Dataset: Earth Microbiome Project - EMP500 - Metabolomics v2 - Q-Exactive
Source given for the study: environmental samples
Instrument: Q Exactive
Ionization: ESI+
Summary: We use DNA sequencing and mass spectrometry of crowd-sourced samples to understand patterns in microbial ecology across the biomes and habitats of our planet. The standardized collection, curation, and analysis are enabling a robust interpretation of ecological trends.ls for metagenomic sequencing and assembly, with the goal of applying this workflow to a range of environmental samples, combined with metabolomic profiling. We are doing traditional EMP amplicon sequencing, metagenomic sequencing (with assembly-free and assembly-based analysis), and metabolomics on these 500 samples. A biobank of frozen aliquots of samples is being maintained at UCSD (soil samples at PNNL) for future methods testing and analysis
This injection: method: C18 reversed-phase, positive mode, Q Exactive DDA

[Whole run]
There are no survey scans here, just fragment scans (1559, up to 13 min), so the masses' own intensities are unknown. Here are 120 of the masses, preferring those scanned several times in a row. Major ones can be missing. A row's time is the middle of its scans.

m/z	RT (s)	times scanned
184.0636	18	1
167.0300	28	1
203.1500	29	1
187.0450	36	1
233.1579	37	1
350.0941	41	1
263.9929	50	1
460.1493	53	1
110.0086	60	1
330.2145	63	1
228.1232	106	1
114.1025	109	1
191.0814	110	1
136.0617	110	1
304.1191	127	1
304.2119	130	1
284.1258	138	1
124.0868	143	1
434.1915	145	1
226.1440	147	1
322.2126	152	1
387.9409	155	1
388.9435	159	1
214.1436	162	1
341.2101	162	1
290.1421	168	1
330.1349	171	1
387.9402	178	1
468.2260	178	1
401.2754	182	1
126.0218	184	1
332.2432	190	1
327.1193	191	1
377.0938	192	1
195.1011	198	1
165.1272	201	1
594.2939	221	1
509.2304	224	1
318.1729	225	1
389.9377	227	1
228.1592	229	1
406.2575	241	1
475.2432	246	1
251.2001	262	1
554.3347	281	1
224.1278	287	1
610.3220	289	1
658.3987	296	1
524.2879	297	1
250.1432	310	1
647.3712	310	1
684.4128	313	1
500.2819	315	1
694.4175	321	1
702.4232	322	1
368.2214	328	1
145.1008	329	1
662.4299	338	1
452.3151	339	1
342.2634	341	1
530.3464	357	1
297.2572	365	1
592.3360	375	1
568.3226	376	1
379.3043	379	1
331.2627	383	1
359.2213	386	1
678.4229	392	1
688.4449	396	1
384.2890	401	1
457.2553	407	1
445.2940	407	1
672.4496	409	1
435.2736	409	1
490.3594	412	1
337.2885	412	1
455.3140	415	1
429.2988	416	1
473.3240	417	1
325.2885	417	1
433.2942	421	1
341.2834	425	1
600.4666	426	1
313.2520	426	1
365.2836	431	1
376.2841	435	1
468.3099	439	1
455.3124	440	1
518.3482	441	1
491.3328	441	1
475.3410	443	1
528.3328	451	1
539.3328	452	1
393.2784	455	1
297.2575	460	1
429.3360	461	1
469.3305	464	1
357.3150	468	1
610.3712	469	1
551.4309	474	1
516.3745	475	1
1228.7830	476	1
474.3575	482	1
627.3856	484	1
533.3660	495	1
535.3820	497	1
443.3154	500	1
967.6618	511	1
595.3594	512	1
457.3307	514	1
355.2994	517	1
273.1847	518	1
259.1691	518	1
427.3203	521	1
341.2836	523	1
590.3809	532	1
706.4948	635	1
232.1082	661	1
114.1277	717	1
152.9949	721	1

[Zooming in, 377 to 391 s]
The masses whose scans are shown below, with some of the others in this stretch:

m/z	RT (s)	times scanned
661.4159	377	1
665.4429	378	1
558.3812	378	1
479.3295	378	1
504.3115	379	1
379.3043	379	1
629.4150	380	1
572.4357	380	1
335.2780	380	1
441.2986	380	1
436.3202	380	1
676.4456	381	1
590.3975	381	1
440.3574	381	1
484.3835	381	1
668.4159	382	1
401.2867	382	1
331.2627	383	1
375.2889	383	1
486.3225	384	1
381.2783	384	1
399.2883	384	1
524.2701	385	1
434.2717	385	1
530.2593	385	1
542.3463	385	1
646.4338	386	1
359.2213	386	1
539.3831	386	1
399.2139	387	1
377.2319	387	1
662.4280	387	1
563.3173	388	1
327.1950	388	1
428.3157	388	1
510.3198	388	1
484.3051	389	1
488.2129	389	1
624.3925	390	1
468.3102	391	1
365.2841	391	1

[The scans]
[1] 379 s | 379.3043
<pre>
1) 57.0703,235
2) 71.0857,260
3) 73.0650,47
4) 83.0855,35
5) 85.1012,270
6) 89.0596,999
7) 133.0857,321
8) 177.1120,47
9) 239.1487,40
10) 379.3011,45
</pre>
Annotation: Tentatively 2-[2-[2-[2-(2-decoxyethoxy)ethoxy]ethoxy]ethoxy]ethanol, CCCCCCCCCCOCCOCCOCCOCCOCCO or a related isomer (C20H42O6, [M+H]+). Confidence 0.63.
Fragment ions: 379.3011 = precursor | 177.1120 = C8H17O4+ | 89.0596 = C4H9O2+ | 85.1012 = C6H13+ | 73.0650 = C4H9O+ | 71.0857 = C5H11+ | 57.0703 = C4H9+

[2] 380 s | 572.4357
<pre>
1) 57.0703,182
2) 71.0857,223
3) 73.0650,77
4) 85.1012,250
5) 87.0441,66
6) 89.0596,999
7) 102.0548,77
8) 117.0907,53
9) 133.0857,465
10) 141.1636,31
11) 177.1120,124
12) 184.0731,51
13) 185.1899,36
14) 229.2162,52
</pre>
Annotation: Composition C28H62NO10+; not identified further. Confidence 1.00.
Fragment ions: 229.2162 = C14H29O2+ | 177.1120 = C8H17O4+ | 117.0907 = C6H13O2+ | 89.0596 = C4H9O2+ | 87.0441 = C4H7O2+ | 85.1012 = C6H13+ | 73.0650 = C4H9O+ | 71.0857 = C5H11+ | 57.0703 = C4H9+

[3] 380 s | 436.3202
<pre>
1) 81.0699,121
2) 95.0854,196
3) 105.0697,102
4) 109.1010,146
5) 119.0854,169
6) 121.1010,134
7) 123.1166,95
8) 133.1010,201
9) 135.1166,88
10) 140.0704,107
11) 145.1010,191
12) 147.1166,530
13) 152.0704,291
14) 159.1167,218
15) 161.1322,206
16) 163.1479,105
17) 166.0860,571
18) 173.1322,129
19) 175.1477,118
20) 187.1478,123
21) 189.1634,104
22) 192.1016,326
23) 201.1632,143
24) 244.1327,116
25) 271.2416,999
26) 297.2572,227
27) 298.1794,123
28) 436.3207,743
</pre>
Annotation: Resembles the [M+H]+ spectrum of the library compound (CC(C=CC1=C(C)CCCC1(C)C)=CC=CC(C)=CCNC(Cc1ccccc1)C(=O)O, m/z 434.3054); the precursor differs by +H2. 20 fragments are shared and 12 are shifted. That gives C29H41NO2 ([M+H]+). The formula is firmer than the structure.
Fragment ions: 436.3207 = precursor | 271.2416 = C20H31+ | 201.1632 = C15H21+ | 189.1634 = C14H21+ | 187.1478 = C14H19+ | 175.1477 = C13H19+ | 173.1322 = C13H17+ | 166.0860 = C9H12NO2+ | 163.1479 = C12H19+ | 161.1322 = C12H17+ | 159.1167 = C12H15+ | 147.1166 = C11H15+ | 145.1010 = C11H13+ | 119.0854 = C9H11+ | 109.1010 = C8H13+ | 105.0697 = C8H9+ | 95.0854 = C7H11+ | 81.0699 = C6H9+

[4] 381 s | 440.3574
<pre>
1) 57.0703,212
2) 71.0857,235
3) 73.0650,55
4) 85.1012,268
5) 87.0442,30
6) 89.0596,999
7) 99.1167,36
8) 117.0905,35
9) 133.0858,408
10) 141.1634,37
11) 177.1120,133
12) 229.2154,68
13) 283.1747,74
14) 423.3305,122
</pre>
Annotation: Tentatively CCCCCCCCCCOCCOCCOCCOCCOCCOCCO or a related isomer (C22H46O7, [M+NH4]+). Confidence 0.64. Likely class: Organooxygen compounds.
Fragment ions: 423.3305 = C22H47O7+ (NH3 lost) | 283.1747 = C12H27O7+ | 229.2154 = C14H29O2+ | 177.1120 = C8H17O4+ | 89.0596 = C4H9O2+ | 85.1012 = C6H13+ | 73.0650 = C4H9O+ | 71.0857 = C5H11+ | 57.0703 = C4H9+

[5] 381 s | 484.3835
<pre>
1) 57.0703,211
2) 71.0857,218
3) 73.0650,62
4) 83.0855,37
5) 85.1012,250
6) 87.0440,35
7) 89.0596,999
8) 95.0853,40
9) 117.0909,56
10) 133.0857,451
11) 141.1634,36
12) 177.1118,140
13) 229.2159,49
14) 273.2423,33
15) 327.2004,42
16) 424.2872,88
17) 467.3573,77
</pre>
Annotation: Tentatively CCCCCCCCCCOCCOCCOCCOCCOCCOCCOCCO or a related isomer (C24H50O8, [M+NH4]+). Confidence 0.67. Likely class: Organooxygen compounds.
Fragment ions: 467.3573 = C24H51O8+ (NH3 lost) | 327.2004 = C14H31O8+ | 229.2159 = C14H29O2+ | 177.1118 = C8H17O4+ | 117.0909 = C6H13O2+ | 89.0596 = C4H9O2+ | 85.1012 = C6H13+ | 73.0650 = C4H9O+ | 71.0857 = C5H11+ | 57.0703 = C4H9+

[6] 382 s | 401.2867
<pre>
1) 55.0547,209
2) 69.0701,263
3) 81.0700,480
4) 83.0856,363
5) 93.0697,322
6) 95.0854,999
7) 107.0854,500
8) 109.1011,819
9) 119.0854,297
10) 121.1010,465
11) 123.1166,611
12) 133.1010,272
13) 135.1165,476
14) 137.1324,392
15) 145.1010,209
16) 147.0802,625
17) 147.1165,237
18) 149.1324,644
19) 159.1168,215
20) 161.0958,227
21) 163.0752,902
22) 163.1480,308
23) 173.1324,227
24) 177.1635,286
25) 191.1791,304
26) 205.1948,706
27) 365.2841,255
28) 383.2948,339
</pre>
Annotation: Appears at about the same time as scan 1, and together they fit one molecule, C20H42O6, as [M+H]+ there and [M+Na]+ here. From this scan alone: By mass alone: 173.1324 C13H17+, 163.1480 C12H19+, 159.1168 C12H15+, 149.1324 C11H17+, 147.1165 C11H15+, 145.1010 C11H13+, 137.1324 C10H17+, 119.0854 C9H11+, 109.1011 C8H13+, 107.0854 C8H11+, 95.0854 C7H11+, 93.0697 C7H9+, 83.0856 C6H11+, 81.0700 C6H9+, 69.0701 C5H9+, 55.0547 C4H7+.

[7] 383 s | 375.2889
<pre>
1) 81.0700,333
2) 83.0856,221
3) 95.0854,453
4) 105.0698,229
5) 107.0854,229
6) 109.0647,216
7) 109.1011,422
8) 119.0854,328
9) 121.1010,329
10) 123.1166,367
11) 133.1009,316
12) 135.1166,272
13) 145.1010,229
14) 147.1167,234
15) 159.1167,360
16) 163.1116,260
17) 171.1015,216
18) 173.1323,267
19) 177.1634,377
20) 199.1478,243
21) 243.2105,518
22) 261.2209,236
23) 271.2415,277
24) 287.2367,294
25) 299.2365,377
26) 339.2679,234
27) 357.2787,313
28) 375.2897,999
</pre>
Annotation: Composition C24H39O3+; not identified further. Confidence 1.00.
Fragment ions: 375.2897 = precursor | 357.2787 = C24H37O2+ (H2O lost) | 339.2679 = C24H35O+ (2 H2O lost) | 299.2365 = C21H31O+ (C3H8O2 lost) | 287.2367 = C20H31O+ (C4H8O2 lost) | 271.2415 = C20H31+ | 261.2209 = C18H29O+ | 243.2105 = C18H27+ | 199.1478 = C15H19+ | 177.1634 = C13H21+ | 173.1323 = C13H17+ | 171.1015 = C9H15O3+ | 163.1116 = C11H15O+ | 159.1167 = C12H15+ | 147.1167 = C11H15+ | 145.1010 = C11H13+ | 119.0854 = C9H11+ | 109.1011 = C8H13+ | 109.0647 = C7H9O+ | 107.0854 = C8H11+ | 105.0698 = C8H9+ | 95.0854 = C7H11+ | 83.0856 = C6H11+ | 81.0700 = C6H9+

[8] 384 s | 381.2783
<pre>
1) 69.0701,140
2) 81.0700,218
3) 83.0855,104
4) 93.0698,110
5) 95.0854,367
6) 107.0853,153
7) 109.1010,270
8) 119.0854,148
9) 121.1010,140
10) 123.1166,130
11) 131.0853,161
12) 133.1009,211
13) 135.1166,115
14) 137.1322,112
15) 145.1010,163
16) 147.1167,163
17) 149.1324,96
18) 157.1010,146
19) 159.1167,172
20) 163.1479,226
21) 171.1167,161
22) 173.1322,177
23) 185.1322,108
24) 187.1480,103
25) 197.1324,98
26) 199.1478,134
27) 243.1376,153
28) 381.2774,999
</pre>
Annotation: Composition C26H37O2+; not identified further. Confidence 0.99.
Fragment ions: 381.2774 = precursor | 243.1376 = C16H19O2+ | 199.1478 = C15H19+ | 197.1324 = C15H17+ | 187.1480 = C14H19+ | 185.1322 = C14H17+ | 173.1322 = C13H17+ | 171.1167 = C13H15+ | 163.1479 = C12H19+ | 159.1167 = C12H15+ | 157.1010 = C12H13+ | 149.1324 = C11H17+ | 147.1167 = C11H15+ | 145.1010 = C11H13+ | 137.1322 = C10H17+ | 131.0853 = C10H11+ | 119.0854 = C9H11+ | 109.1010 = C8H13+ | 107.0853 = C8H11+ | 95.0854 = C7H11+ | 93.0698 = C7H9+ | 83.0855 = C6H11+ | 81.0700 = C6H9+ | 69.0701 = C5H9+

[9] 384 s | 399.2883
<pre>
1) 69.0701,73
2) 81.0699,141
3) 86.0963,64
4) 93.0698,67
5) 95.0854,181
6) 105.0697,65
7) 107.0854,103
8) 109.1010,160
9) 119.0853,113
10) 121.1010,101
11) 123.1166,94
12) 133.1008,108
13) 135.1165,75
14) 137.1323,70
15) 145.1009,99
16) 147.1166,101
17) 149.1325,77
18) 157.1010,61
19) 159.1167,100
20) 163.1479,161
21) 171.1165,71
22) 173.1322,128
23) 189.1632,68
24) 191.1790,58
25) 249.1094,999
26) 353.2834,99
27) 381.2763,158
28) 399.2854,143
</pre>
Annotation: Composition C26H39O3+; not identified further. Confidence 1.00.
Fragment ions: 399.2854 = precursor | 353.2834 = C25H37O+ (CH2O2 lost) | 191.1790 = C14H23+ | 189.1632 = C14H21+ | 173.1322 = C13H17+ | 171.1165 = C13H15+ | 163.1479 = C12H19+ | 159.1167 = C12H15+ | 157.1010 = C12H13+ | 149.1325 = C11H17+ | 147.1166 = C11H15+ | 145.1009 = C11H13+ | 137.1323 = C10H17+ | 119.0853 = C9H11+ | 109.1010 = C8H13+ | 107.0854 = C8H11+ | 105.0697 = C8H9+ | 95.0854 = C7H11+ | 93.0698 = C7H9+ | 81.0699 = C6H9+ | 69.0701 = C5H9+

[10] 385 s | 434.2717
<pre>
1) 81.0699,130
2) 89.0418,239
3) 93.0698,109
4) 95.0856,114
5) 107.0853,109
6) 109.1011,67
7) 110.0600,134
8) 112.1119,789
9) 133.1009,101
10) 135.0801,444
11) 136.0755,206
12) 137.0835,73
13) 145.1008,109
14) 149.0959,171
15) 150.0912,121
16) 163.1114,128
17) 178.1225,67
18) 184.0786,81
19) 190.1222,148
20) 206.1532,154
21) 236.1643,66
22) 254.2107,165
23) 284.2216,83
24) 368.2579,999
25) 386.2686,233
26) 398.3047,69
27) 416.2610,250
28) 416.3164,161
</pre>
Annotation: Composition C25H40NO3S+; not identified further. Confidence 0.98.
Fragment ions: 416.2610 = C25H38NO2S+ (H2O lost) | 386.2686 = C24H36NO3+ (CH4S lost) | 368.2579 = C24H34NO2+ | 284.2216 = C16H30NO3+ | 254.2107 = C15H28NO2+ | 236.1643 = C14H22NO2+ | 206.1532 = C13H20NO+ | 190.1222 = C12H16NO+ | 184.0786 = C9H14NOS+ | 178.1225 = C11H16NO+ | 163.1114 = C11H15O+ | 150.0912 = C9H12NO+ | 149.0959 = C10H13O+ | 145.1008 = C11H13+ | 136.0755 = C8H10NO+ | 135.0801 = C9H11O+ | 112.1119 = C7H14N+ | 110.0600 = C6H8NO+ | 109.1011 = C8H13+ | 107.0853 = C8H11+ | 95.0856 = C7H11+ | 93.0698 = C7H9+ | 89.0418 = C4H9S+ | 81.0699 = C6H9+

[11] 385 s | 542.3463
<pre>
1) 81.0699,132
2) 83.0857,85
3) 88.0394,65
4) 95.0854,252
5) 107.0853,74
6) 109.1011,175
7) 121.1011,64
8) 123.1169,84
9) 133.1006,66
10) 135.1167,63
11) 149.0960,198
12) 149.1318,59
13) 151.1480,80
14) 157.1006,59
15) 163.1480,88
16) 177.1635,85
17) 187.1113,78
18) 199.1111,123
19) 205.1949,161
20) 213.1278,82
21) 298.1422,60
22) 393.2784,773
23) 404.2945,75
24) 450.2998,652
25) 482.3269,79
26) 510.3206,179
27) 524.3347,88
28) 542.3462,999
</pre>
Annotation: Best ion formula, uncertain: C32H48NO6+. Confidence 0.78.
Fragment ions: 542.3462 = precursor | 524.3347 = C32H46NO5+ (H2O lost) | 510.3206 = C31H44NO5+ (CH4O lost) | 482.3269 = C30H44NO4+ (C2H4O2 lost) | 450.2998 = C29H40NO3+ (C3H8O3 lost) | 404.2945 = C28H38NO+ | 393.2784 = C27H37O2+ | 213.1278 = C15H17O+ | 205.1949 = C15H25+ | 199.1111 = C14H15O+ | 187.1113 = C13H15O+ | 177.1635 = C13H21+ | 163.1480 = C12H19+ | 157.1006 = C12H13+ | 151.1480 = C11H19+ | 149.1318 = C11H17+ | 149.0960 = C10H13O+ | 109.1011 = C8H13+ | 107.0853 = C8H11+ | 95.0854 = C7H11+ | 88.0394 = C3H6NO2+ | 83.0857 = C6H11+ | 81.0699 = C6H9+

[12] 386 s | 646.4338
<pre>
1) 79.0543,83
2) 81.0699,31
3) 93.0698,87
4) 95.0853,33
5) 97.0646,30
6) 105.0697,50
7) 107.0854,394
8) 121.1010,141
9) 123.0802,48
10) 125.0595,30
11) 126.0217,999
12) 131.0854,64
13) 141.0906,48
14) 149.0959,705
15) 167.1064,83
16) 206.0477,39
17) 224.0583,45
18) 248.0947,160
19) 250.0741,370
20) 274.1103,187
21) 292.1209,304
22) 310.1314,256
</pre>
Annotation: By mass alone: 149.0959 C10H13O+, 131.0854 C10H11+, 107.0854 C8H11+, 105.0697 C8H9+, 93.0698 C7H9+, 79.0543 C6H7+.

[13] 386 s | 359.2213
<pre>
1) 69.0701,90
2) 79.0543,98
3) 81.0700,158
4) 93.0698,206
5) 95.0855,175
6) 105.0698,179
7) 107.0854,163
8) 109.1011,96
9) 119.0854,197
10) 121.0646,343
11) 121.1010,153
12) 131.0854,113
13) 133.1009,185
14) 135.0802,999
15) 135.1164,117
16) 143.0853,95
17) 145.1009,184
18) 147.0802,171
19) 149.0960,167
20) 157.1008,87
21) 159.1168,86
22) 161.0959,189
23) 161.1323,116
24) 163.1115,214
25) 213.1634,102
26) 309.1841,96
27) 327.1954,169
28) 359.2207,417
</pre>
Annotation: Composition C22H31O4+; not identified further. Confidence 1.00.
Fragment ions: 359.2207 = precursor | 327.1954 = C21H27O3+ (CH4O lost) | 309.1841 = C21H25O2+ | 213.1634 = C16H21+ | 163.1115 = C11H15O+ | 161.1323 = C12H17+ | 161.0959 = C11H13O+ | 159.1168 = C12H15+ | 157.1008 = C12H13+ | 149.0960 = C10H13O+ | 147.0802 = C10H11O+ | 145.1009 = C11H13+ | 143.0853 = C11H11+ | 135.0802 = C9H11O+ | 131.0854 = C10H11+ | 121.0646 = C8H9O+ | 119.0854 = C9H11+ | 109.1011 = C8H13+ | 107.0854 = C8H11+ | 105.0698 = C8H9+ | 95.0855 = C7H11+ | 93.0698 = C7H9+ | 81.0700 = C6H9+ | 79.0543 = C6H7+ | 69.0701 = C5H9+

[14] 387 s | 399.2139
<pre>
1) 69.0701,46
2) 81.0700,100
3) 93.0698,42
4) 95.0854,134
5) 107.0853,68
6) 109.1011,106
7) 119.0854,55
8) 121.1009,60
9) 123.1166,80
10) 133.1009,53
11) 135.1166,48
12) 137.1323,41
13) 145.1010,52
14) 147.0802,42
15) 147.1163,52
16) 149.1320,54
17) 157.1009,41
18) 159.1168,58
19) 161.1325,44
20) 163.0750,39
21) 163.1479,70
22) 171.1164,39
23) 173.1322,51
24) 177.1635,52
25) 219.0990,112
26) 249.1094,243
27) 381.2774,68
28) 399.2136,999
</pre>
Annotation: Ion C22H32NaO5+, likely [M+Na]+ of C22H32O5; structure open. Confidence 0.98.
Fragment ions: 399.2136 = precursor | 249.1094 = C12H18NaO4+ | 219.0990 = C11H16NaO3+ | 177.1635 = C13H21+ | 173.1322 = C13H17+ | 171.1164 = C13H15+ | 163.1479 = C12H19+ | 163.0750 = C10H11O2+ | 161.1325 = C12H17+ | 159.1168 = C12H15+ | 157.1009 = C12H13+ | 149.1320 = C11H17+ | 147.1163 = C11H15+ | 147.0802 = C10H11O+ | 145.1010 = C11H13+ | 137.1323 = C10H17+ | 119.0854 = C9H11+ | 109.1011 = C8H13+ | 107.0853 = C8H11+ | 95.0854 = C7H11+ | 93.0698 = C7H9+ | 81.0700 = C6H9+ | 69.0701 = C5H9+

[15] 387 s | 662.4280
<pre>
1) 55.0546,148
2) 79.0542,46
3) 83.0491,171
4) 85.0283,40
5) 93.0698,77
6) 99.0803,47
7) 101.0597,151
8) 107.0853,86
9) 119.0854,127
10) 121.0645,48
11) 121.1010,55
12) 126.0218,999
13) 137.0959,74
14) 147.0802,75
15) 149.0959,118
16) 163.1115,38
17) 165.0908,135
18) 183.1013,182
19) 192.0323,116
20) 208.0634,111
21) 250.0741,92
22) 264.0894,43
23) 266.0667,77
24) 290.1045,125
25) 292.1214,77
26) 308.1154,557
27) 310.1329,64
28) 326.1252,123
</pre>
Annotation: Best ion formula, uncertain: C34H64NO9S+. Confidence 0.71.
Fragment ions: 326.1252 = C12H24NO7S+ | 308.1154 = C12H22NO6S+ | 292.1214 = C12H22NO5S+ | 290.1045 = C12H20NO5S+ | 264.0894 = C10H18NO5S+ | 250.0741 = C9H16NO5S+ | 208.0634 = C7H14NO4S+ | 192.0323 = C6H10NO4S+ | 183.1013 = C10H15O3+ | 165.0908 = C10H13O2+ | 149.0959 = C10H13O+ | 147.0802 = C10H11O+ | 137.0959 = C9H13O+ | 126.0218 = C2H8NO3S+ | 121.0645 = C8H9O+ | 119.0854 = C9H11+ | 107.0853 = C8H11+ | 101.0597 = C5H9O2+ | 99.0803 = C6H11O+ | 93.0698 = C7H9+ | 85.0283 = C4H5O2+ | 83.0491 = C5H7O+ | 79.0542 = C6H7+ | 55.0546 = C4H7+

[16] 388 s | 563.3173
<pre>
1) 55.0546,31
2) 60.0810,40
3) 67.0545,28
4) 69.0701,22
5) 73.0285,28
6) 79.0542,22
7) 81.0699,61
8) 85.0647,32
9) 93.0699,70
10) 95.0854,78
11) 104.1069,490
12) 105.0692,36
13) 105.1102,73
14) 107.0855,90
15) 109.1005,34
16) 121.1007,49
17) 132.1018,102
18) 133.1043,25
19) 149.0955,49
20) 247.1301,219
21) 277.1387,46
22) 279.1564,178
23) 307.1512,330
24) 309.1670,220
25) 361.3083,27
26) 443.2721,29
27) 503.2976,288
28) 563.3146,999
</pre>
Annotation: Mass differences fit C2H4O2 to 503.2976. By mass alone: 132.1018 C6H14NO2+, 109.1005 C8H13+, 107.0855 C8H11+, 105.0692 C8H9+, 104.1069 C5H14NO+, 95.0854 C7H11+, 93.0699 C7H9+, 85.0647 C5H9O+, 81.0699 C6H9+, 73.0285 C3H5O2+, 67.0545 C5H7+, 60.0810 C3H10N+, 55.0546 C4H7+.

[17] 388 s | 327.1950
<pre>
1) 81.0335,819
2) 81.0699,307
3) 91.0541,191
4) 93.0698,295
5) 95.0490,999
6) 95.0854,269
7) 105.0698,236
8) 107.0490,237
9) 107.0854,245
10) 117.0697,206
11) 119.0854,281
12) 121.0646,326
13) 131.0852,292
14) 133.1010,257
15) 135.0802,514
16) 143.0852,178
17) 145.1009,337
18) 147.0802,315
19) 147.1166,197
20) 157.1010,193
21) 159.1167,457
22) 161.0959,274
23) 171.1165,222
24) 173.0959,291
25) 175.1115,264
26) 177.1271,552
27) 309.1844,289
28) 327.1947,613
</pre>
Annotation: Composition C21H27O3+; not identified further. Confidence 1.00.
Fragment ions: 327.1947 = precursor | 309.1844 = C21H25O2+ (H2O lost) | 177.1271 = C12H17O+ | 175.1115 = C12H15O+ | 173.0959 = C12H13O+ | 171.1165 = C13H15+ | 161.0959 = C11H13O+ | 159.1167 = C12H15+ | 157.1010 = C12H13+ | 147.1166 = C11H15+ | 147.0802 = C10H11O+ | 145.1009 = C11H13+ | 143.0852 = C11H11+ | 135.0802 = C9H11O+ | 131.0852 = C10H11+ | 121.0646 = C8H9O+ | 119.0854 = C9H11+ | 117.0697 = C9H9+ | 107.0854 = C8H11+ | 107.0490 = C7H7O+ | 105.0698 = C8H9+ | 95.0854 = C7H11+ | 95.0490 = C6H7O+ | 93.0698 = C7H9+ | 91.0541 = C7H7+ | 81.0699 = C6H9+ | 81.0335 = C5H5O+

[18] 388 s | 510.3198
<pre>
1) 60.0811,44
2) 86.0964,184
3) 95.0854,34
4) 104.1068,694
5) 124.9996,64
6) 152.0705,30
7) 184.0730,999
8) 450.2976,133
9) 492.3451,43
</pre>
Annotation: Composition C24H49NO8P+; not identified further. Confidence 1.00. Likely class: Glycerophospholipids.
Fragment ions: 450.2976 = C22H45NO6P+ (C2H4O2 lost) | 184.0730 = C5H15NO4P+ | 124.9996 = C2H6O4P+ | 104.1068 = C5H14NO+ | 86.0964 = C5H12N+ | 60.0811 = C3H10N+

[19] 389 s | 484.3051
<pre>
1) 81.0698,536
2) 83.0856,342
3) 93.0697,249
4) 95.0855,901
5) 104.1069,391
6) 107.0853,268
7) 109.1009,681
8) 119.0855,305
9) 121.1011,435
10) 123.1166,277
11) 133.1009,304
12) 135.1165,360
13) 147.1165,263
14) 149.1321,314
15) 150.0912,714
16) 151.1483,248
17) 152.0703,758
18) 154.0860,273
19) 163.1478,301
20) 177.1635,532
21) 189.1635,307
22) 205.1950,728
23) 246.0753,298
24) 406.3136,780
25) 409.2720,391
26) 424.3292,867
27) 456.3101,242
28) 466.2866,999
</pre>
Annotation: Best ion formula, uncertain: C29H42NO5+. The call may need more than this one scan. Confidence 0.56.
Fragment ions: 456.3101 = C28H42NO4+ (CO lost) | 409.2720 = C27H37O3+ (C2H5NO2 lost) | 246.0753 = C13H12NO4+ | 205.1950 = C15H25+ | 189.1635 = C14H21+ | 177.1635 = C13H21+ | 163.1478 = C12H19+ | 154.0860 = C8H12NO2+ | 152.0703 = C8H10NO2+ | 151.1483 = C11H19+ | 150.0912 = C9H12NO+ | 149.1321 = C11H17+ | 147.1165 = C11H15+ | 119.0855 = C9H11+ | 109.1009 = C8H13+ | 107.0853 = C8H11+ | 95.0855 = C7H11+ | 93.0697 = C7H9+ | 83.0856 = C6H11+ | 81.0698 = C6H9+

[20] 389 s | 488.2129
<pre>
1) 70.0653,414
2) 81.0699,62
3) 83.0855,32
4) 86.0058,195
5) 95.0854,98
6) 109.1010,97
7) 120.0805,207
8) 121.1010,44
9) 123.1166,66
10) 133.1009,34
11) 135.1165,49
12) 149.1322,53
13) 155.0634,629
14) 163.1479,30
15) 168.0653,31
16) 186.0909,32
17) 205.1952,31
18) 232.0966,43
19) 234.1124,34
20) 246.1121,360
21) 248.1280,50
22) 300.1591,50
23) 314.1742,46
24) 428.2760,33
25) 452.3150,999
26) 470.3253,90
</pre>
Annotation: Best ion formula, uncertain: C26H35ClN3O2S+. Confidence 0.80. Likely class: Carboxylic acids and derivatives. This scan alone may not settle the call.
Fragment ions: 155.0634 = C7H11N2S+ | 149.1322 = C11H17+ | 120.0805 = C8H10N+ | 109.1010 = C8H13+ | 95.0854 = C7H11+ | 86.0058 = C3H4NS+ | 81.0699 = C6H9+ | 70.0653 = C4H8N+

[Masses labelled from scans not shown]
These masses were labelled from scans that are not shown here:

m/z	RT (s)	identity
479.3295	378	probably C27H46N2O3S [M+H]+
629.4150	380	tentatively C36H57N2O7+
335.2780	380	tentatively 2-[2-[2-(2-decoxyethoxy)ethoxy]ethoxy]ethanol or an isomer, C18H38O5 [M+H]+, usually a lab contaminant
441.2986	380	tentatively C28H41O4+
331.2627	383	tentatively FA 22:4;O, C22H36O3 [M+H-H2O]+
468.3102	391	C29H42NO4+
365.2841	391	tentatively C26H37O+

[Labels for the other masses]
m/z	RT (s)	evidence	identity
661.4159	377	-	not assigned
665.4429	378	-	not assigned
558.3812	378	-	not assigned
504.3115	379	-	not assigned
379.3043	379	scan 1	tentatively 2-[2-[2-[2-(2-decoxyethoxy)ethoxy]ethoxy]ethoxy]ethanol or an isomer, C20H42O6 [M+H]+, usually a lab contaminant
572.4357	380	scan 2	C28H62NO10+
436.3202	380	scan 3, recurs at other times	probably C29H41NO2 [M+H]+ (perhaps background, or a peak's tail)
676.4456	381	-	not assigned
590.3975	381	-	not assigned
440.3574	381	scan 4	tentatively CCCCCCCCCCOCCOCCOCCOCCOCCOCCO or an isomer, C22H46O7 [M+NH4]+, usually a lab contaminant
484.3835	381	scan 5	tentatively CCCCCCCCCCOCCOCCOCCOCCOCCOCCOCCO or an isomer, C24H50O8 [M+NH4]+, usually a lab contaminant
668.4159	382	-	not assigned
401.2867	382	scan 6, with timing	probably [M+Na]+ of the molecule that gives 379.3043 (C20H42O6), usually a lab contaminant
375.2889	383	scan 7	C24H39O3+
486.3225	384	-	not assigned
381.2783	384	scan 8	C26H37O2+
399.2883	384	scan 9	C26H39O3+
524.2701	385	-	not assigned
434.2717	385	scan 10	C25H40NO3S+
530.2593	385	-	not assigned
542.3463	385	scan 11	tentatively C32H48NO6+
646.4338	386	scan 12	not assigned
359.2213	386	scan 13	C22H31O4+
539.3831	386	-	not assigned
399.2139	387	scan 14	probably C22H32O5 [M+Na]+
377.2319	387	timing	probably [M+H]+ of the molecule that gives 399.2139 (C22H32O5)
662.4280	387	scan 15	tentatively C34H64NO9S+
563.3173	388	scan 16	not assigned
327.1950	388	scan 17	C21H27O3+
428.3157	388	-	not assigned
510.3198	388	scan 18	C24H49NO8P+
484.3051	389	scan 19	tentatively C29H42NO5+
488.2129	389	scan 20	tentatively C26H35ClN3O2S+
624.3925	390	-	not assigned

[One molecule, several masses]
- At 379 s, 2 masses probably come from one molecule, tentatively 2-[2-[2-[2-(2-decoxyethoxy)ethoxy]ethoxy]ethoxy]ethanol or an isomer (C20H42O6), usually a lab contaminant: 379.3043 [M+H]+ and 401.2867 [M+Na]+.
- At 387 s, 2 masses probably come from one molecule, C22H32O5: 399.2139 [M+Na]+ and 377.2319 [M+H]+.